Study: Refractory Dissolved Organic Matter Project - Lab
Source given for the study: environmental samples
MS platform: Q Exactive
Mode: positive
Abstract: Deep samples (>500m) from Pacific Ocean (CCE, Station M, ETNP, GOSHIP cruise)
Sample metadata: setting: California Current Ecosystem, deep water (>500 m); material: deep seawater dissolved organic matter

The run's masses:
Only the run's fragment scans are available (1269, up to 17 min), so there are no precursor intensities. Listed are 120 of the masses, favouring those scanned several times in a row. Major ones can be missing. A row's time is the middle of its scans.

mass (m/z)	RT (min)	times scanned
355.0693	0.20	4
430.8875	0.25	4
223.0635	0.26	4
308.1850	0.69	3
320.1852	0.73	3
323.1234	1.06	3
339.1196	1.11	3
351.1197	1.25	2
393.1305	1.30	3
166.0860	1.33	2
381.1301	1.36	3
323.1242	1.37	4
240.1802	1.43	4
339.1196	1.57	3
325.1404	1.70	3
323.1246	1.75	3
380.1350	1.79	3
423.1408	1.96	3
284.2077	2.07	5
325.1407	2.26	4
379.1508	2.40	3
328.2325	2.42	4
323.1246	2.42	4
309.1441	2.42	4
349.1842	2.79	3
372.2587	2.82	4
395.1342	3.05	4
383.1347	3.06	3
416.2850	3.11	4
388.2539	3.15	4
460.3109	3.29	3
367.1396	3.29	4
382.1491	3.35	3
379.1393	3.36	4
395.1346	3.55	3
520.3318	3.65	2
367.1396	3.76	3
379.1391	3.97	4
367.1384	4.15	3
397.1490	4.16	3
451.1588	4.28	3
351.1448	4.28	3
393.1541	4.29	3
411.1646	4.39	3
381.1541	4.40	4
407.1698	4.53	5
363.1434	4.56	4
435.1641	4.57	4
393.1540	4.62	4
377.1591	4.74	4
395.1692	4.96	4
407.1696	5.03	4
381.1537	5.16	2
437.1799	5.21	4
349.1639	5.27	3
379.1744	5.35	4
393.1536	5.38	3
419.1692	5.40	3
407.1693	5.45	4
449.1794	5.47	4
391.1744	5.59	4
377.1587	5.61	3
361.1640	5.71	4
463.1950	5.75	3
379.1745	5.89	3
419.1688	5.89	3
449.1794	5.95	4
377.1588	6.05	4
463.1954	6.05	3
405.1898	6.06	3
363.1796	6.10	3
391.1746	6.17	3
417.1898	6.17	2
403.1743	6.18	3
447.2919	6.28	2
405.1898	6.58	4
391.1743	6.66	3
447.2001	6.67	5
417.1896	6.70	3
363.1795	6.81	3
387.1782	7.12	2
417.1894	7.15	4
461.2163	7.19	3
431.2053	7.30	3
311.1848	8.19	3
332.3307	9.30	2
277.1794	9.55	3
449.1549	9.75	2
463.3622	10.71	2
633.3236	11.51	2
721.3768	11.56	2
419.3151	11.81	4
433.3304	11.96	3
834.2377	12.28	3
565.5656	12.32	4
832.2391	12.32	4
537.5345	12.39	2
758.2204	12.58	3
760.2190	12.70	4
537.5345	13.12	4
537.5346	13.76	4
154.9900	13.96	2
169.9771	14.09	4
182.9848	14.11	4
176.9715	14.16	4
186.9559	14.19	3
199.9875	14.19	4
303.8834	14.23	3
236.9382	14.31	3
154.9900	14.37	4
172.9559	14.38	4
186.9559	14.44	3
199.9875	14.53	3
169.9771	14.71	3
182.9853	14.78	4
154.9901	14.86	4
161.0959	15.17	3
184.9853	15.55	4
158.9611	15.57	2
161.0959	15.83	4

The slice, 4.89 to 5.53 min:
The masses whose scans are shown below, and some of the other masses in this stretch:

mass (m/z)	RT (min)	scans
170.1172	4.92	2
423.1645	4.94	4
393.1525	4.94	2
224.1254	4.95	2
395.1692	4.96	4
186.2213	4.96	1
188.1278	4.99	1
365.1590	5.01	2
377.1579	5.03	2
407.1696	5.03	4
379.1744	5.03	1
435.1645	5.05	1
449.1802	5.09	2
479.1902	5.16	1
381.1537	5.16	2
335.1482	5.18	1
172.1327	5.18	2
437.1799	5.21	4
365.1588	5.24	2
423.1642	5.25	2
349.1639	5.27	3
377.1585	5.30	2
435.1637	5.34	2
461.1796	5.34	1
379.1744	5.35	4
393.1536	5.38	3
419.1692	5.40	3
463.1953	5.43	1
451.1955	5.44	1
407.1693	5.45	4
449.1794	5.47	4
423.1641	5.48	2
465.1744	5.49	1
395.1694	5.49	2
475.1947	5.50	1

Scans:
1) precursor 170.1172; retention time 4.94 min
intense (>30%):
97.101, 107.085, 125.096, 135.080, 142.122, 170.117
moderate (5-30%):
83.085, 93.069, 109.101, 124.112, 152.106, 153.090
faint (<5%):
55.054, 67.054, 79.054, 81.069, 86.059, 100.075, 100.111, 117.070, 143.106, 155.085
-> Ion formula C9H16NO2+; adduct and structure open.
Fragment ions: 67.054 = C5H7+; 79.054 = C6H7+ (loss of C3H9NO2); 81.069 = C6H9+ (loss of C3H7NO2); 83.085 = C6H11+ (loss of C3H5NO2); 86.059 = C4H8NO+ (loss of C5H8O); 93.069 = C7H9+ (loss of C2H7NO2); 97.101 = C7H13+ (loss of C2H3NO2); 100.075 = C5H10NO+ (loss of C4H6O); 100.111 = C6H14N+ (loss of C3H2O2); 107.085 = C8H11+ (loss of CH5NO2); 109.101 = C8H13+ (loss of CH3NO2); 124.112 = C8H14N+ (loss of CH2O2); 125.096 = C8H13O+ (loss of CH3NO); 135.080 = C9H11O+ (loss of H2O + NH3); 142.122 = C8H16NO+ (loss of CO); 143.106 = C8H15O2+ (loss of HCN); 152.106 = C9H14NO+ (loss of H2O); 153.090 = C9H13O2+ (loss of NH3); 170.117 = precursor

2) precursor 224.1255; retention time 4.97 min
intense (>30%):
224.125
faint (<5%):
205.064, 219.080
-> Ion formula C10H19NNaO3+; adduct and structure open. This ion alone may not settle the call.

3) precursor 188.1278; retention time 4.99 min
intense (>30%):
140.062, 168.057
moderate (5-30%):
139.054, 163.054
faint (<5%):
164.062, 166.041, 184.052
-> Ion formula probably C9H18NO3+. This ion alone may not settle the call.

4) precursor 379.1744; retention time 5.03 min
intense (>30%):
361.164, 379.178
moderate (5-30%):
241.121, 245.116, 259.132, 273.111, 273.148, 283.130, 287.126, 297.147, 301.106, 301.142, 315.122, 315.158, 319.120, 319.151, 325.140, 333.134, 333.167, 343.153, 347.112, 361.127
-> Mass differences fit H2O to 361.164, 2 H2O to 343.153, C2H4O2 to 319.151, CH2O2 + H2O to 315.158.

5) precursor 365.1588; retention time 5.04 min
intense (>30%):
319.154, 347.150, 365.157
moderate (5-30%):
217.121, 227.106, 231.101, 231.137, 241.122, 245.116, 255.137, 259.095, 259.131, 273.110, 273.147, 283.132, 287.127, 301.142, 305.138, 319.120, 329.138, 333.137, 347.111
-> Ion C19H25O7+, likely [M+H]+ of C19H24O7; structure open.
Fragment ions: 217.121 = C14H17O2+; 227.106 = C15H15O2+; 231.101 = C14H15O3+; 231.137 = C15H19O2+; 241.122 = C16H17O2+; 245.116 = C15H17O3+; 255.137 = C17H19O2+; 259.095 = C15H15O4+; 259.131 = C16H19O3+; 273.147 = C17H21O3+ (loss of C2H4O4); 283.132 = C18H19O3+; 287.127 = C17H19O4+ (loss of C2H6O3); 301.142 = C18H21O4+ (loss of CH2O2 + H2O); 365.157 = precursor

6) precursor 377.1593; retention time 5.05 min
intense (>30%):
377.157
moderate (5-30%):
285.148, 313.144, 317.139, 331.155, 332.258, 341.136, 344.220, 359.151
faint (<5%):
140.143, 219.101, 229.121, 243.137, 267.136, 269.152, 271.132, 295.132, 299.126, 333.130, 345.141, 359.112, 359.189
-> Ion formula probably C20H25O7+.

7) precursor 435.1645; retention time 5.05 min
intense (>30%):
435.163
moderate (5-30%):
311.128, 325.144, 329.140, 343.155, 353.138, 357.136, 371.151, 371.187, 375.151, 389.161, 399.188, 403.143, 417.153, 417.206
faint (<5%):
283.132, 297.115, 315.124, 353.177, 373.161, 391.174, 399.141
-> Ion formula C22H27O9+; adduct and structure open. A better scan would help confirm this.

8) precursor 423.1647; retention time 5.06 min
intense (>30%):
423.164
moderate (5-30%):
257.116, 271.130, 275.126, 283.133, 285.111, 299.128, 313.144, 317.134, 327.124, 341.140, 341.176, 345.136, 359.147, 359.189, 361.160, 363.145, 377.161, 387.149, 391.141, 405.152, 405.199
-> Ion C21H27O9+, likely [M+H]+ of C21H26O9; structure open.

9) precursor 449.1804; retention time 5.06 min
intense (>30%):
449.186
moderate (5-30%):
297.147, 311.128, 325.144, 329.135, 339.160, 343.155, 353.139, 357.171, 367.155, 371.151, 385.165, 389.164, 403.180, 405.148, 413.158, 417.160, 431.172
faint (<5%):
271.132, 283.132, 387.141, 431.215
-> Mass differences fit 2 H2O to 413.158, CH2O2 + H2O to 385.165.

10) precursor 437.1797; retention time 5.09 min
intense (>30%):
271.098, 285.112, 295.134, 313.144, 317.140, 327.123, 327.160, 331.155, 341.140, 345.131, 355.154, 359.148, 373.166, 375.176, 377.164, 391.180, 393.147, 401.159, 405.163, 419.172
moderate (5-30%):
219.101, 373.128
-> Unassigned.

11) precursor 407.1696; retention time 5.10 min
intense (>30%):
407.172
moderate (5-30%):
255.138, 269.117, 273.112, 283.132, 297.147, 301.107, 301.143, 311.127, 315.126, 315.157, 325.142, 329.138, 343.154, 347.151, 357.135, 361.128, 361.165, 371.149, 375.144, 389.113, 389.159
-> Mass differences fit C2H6O to 361.128, CH2O2 + H2O to 343.154.

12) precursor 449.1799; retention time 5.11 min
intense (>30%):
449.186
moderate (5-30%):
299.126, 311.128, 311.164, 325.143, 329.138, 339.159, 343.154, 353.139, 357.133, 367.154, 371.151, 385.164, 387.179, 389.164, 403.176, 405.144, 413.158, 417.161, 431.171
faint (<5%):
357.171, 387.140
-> Mass differences fit 2 H2O to 413.158, CH2O2 + H2O to 385.164. Ranked ion formulas (unconfirmed): C24H25N4O5+ 0.11.

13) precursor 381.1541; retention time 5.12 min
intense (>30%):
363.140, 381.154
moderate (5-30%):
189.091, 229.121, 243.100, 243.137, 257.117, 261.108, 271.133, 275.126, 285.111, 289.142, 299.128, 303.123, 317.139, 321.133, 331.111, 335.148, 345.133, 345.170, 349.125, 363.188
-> Ion C19H25O8+, likely [M+H]+ of C19H24O8; structure open.
Fragment ions: 229.121 = C15H17O2+; 243.100 = C15H15O3+; 243.137 = C16H19O2+; 257.117 = C16H17O3+; 275.126 = C16H19O4+; 285.111 = C17H17O4+; 289.142 = C17H21O4+ (loss of C2H4O4); 321.133 = C17H21O6+ (loss of C2H4O2); 335.148 = C18H23O6+ (loss of CH2O2); 345.133 = C19H21O6+ (loss of 2 H2O); 381.154 = precursor

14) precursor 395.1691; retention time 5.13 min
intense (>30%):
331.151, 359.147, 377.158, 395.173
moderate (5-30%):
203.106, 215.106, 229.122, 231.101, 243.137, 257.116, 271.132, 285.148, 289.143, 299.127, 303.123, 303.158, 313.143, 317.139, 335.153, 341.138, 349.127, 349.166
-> Mass differences fit H2O to 377.158, 2 H2O to 359.147, C2H6O to 349.127, C6H12O6 to 215.106.

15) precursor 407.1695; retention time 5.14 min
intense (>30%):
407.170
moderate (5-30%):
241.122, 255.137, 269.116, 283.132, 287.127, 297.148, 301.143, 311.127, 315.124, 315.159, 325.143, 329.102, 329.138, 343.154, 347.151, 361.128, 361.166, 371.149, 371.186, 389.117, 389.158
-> Ion C21H27O8+, likely [M+H]+ of C21H26O8; structure open.
Fragment ions: 241.122 = C16H17O2+; 255.137 = C17H19O2+; 269.116 = C17H17O3+; 283.132 = C18H19O3+; 287.127 = C17H19O4+; 297.148 = C19H21O3+; 301.143 = C18H21O4+; 311.127 = C19H19O4+; 315.159 = C19H23O4+ (loss of C2H4O4); 325.143 = C20H21O4+; 389.158 = C21H25O7+ (loss of H2O); 407.170 = precursor

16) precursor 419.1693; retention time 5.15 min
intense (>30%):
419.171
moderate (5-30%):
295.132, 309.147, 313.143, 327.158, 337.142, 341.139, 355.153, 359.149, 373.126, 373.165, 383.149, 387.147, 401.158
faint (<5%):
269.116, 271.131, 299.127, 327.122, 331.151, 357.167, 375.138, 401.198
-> Ion formula probably C22H27O8+.
Fragment ions: 269.116 = C17H17O3+; 271.131 = C17H19O3+; 295.132 = C19H19O3+; 299.127 = C18H19O4+; 309.147 = C20H21O3+; 327.122 = C19H19O5+ (loss of C3H8O3); 327.158 = C20H23O4+ (loss of C2H4O4); 337.142 = C21H21O4+; 355.153 = C21H23O5+ (loss of CH2O2 + H2O); 357.167 = C21H25O5+ (loss of CH2O3); 373.126 = C20H21O7+ (loss of C2H6O); 401.158 = C22H25O7+ (loss of H2O); 419.171 = precursor

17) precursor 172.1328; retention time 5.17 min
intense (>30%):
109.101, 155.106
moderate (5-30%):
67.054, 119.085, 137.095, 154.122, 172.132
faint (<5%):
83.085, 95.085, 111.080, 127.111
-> Ion formula C9H18NO2+; adduct and structure open.
Fragment ions: 67.054 = C5H7+; 95.085 = C7H11+ (loss of C2H7NO2); 109.101 = C8H13+ (loss of CH5NO2); 119.085 = C9H11+ (loss of 2 H2O + NH3); 137.095 = C9H13O+ (loss of H2O + NH3); 154.122 = C9H16NO+ (loss of H2O); 155.106 = C9H15O2+ (loss of NH3); 172.132 = precursor

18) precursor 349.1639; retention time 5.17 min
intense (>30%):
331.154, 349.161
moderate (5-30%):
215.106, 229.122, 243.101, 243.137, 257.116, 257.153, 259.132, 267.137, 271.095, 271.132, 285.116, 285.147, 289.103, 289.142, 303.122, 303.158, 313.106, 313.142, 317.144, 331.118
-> Ion formula C19H25O6+; adduct and structure open.
Fragment ions: 215.106 = C14H15O2+; 229.122 = C15H17O2+; 243.101 = C15H15O3+; 243.137 = C16H19O2+; 257.116 = C16H17O3+ (loss of C3H8O3); 257.153 = C17H21O2+ (loss of C2H4O4); 259.132 = C16H19O3+ (loss of C3H6O3); 267.137 = C18H19O2+; 271.095 = C16H15O4+; 271.132 = C17H19O3+ (loss of C2H6O3); 285.147 = C18H21O3+ (loss of CH2O2 + H2O); 289.142 = C17H21O4+ (loss of C2H4O2); 303.122 = C17H19O5+ (loss of C2H6O); 303.158 = C18H23O4+ (loss of CH2O2); 313.142 = C19H21O4+ (loss of 2 H2O); 349.161 = precursor

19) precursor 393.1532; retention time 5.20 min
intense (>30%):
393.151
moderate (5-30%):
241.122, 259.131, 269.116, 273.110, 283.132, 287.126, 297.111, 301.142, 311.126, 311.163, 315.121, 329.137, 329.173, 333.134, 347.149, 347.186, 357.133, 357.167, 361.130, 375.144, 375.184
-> Ion C20H25O8+, likely [M+H]+ of C20H24O8; structure open.

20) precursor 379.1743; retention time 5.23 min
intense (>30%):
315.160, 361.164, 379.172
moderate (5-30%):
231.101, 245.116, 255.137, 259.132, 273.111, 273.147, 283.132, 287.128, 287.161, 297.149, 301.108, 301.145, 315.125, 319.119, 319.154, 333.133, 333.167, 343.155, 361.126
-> Ion formula probably C20H27O7+. A better scan would help confirm this.

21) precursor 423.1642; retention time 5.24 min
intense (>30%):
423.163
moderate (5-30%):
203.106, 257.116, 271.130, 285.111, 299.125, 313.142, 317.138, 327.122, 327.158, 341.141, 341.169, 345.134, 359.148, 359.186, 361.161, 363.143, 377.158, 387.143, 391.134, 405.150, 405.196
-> Ion C21H27O9+, likely [M+H]+ of C21H26O9; structure open.

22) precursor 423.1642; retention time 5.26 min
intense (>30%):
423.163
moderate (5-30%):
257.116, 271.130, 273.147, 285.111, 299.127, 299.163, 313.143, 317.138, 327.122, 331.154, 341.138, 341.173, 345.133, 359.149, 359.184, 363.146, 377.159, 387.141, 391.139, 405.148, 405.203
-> Ion C21H27O9+, likely [M+H]+ of C21H26O9; structure open.
Fragment ions: 257.116 = C16H17O3+; 273.147 = C17H21O3+; 285.111 = C17H17O4+; 299.127 = C18H19O4+; 299.163 = C19H23O3+; 313.143 = C19H21O4+; 341.138 = C20H21O5+; 345.133 = C19H21O6+ (loss of C2H6O3); 377.159 = C20H25O7+ (loss of CH2O2); 423.163 = precursor

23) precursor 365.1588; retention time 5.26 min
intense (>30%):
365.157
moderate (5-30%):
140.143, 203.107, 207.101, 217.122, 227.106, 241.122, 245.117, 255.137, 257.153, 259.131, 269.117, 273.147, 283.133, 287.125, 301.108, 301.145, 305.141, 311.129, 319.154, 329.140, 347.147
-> Ion C19H25O7+, likely [M+H]+ of C19H24O7; structure open.

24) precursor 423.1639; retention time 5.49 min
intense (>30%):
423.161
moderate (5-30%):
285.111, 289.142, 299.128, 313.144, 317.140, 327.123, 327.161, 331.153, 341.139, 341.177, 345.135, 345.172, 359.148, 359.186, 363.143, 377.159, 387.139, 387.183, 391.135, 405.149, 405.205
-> Ion C21H27O9+, likely [M+H]+ of C21H26O9; structure open.

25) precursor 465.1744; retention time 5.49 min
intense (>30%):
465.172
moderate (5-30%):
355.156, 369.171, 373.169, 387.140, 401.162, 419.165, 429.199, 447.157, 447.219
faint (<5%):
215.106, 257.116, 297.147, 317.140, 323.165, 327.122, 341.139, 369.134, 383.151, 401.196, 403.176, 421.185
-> Ion formula probably C23H29O10+. A better scan would help confirm this.

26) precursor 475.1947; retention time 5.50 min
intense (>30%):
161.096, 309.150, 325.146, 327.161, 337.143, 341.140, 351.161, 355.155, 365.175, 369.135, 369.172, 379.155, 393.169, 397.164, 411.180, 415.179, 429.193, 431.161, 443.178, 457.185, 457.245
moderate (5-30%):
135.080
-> Small ions: 135.080 C9H11O+.

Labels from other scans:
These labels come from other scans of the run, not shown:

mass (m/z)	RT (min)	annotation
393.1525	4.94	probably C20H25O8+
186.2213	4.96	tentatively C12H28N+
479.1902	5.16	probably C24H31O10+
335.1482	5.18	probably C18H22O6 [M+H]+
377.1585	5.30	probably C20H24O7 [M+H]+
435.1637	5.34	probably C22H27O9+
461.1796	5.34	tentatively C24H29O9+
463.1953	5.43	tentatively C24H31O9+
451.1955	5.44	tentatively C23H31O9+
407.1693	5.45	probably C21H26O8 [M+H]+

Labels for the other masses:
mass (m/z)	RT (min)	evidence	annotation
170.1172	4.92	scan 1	C9H16NO2+
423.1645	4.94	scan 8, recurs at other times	probably C21H26O9 [M+H]+ (perhaps background, or a peak's tail)
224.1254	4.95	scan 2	probably C10H19NNaO3+
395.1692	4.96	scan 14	unlabelled
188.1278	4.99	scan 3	tentatively C9H18NO3+
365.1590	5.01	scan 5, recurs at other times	probably C19H24O7 [M+H]+ (perhaps background, or a peak's tail)
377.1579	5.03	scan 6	tentatively C20H25O7+
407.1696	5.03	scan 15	probably C21H26O8 [M+H]+
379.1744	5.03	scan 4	unlabelled
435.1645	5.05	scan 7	probably C22H27O9+
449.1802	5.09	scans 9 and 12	unlabelled
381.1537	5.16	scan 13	probably C19H24O8 [M+H]+
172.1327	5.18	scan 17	C9H18NO2+
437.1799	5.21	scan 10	unlabelled
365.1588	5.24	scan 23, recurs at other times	probably C19H24O7 [M+H]+ (perhaps background, or a peak's tail)
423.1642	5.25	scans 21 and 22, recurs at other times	probably C21H26O9 [M+H]+ (perhaps background, or a peak's tail)
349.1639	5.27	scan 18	C19H25O6+
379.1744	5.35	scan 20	tentatively C20H27O7+
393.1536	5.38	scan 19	probably C20H24O8 [M+H]+
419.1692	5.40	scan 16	tentatively C22H27O8+
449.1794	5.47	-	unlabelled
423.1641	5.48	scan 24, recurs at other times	probably C21H26O9 [M+H]+ (perhaps background, or a peak's tail)
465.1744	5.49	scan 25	tentatively C23H29O10+
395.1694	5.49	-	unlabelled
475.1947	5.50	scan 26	unlabelled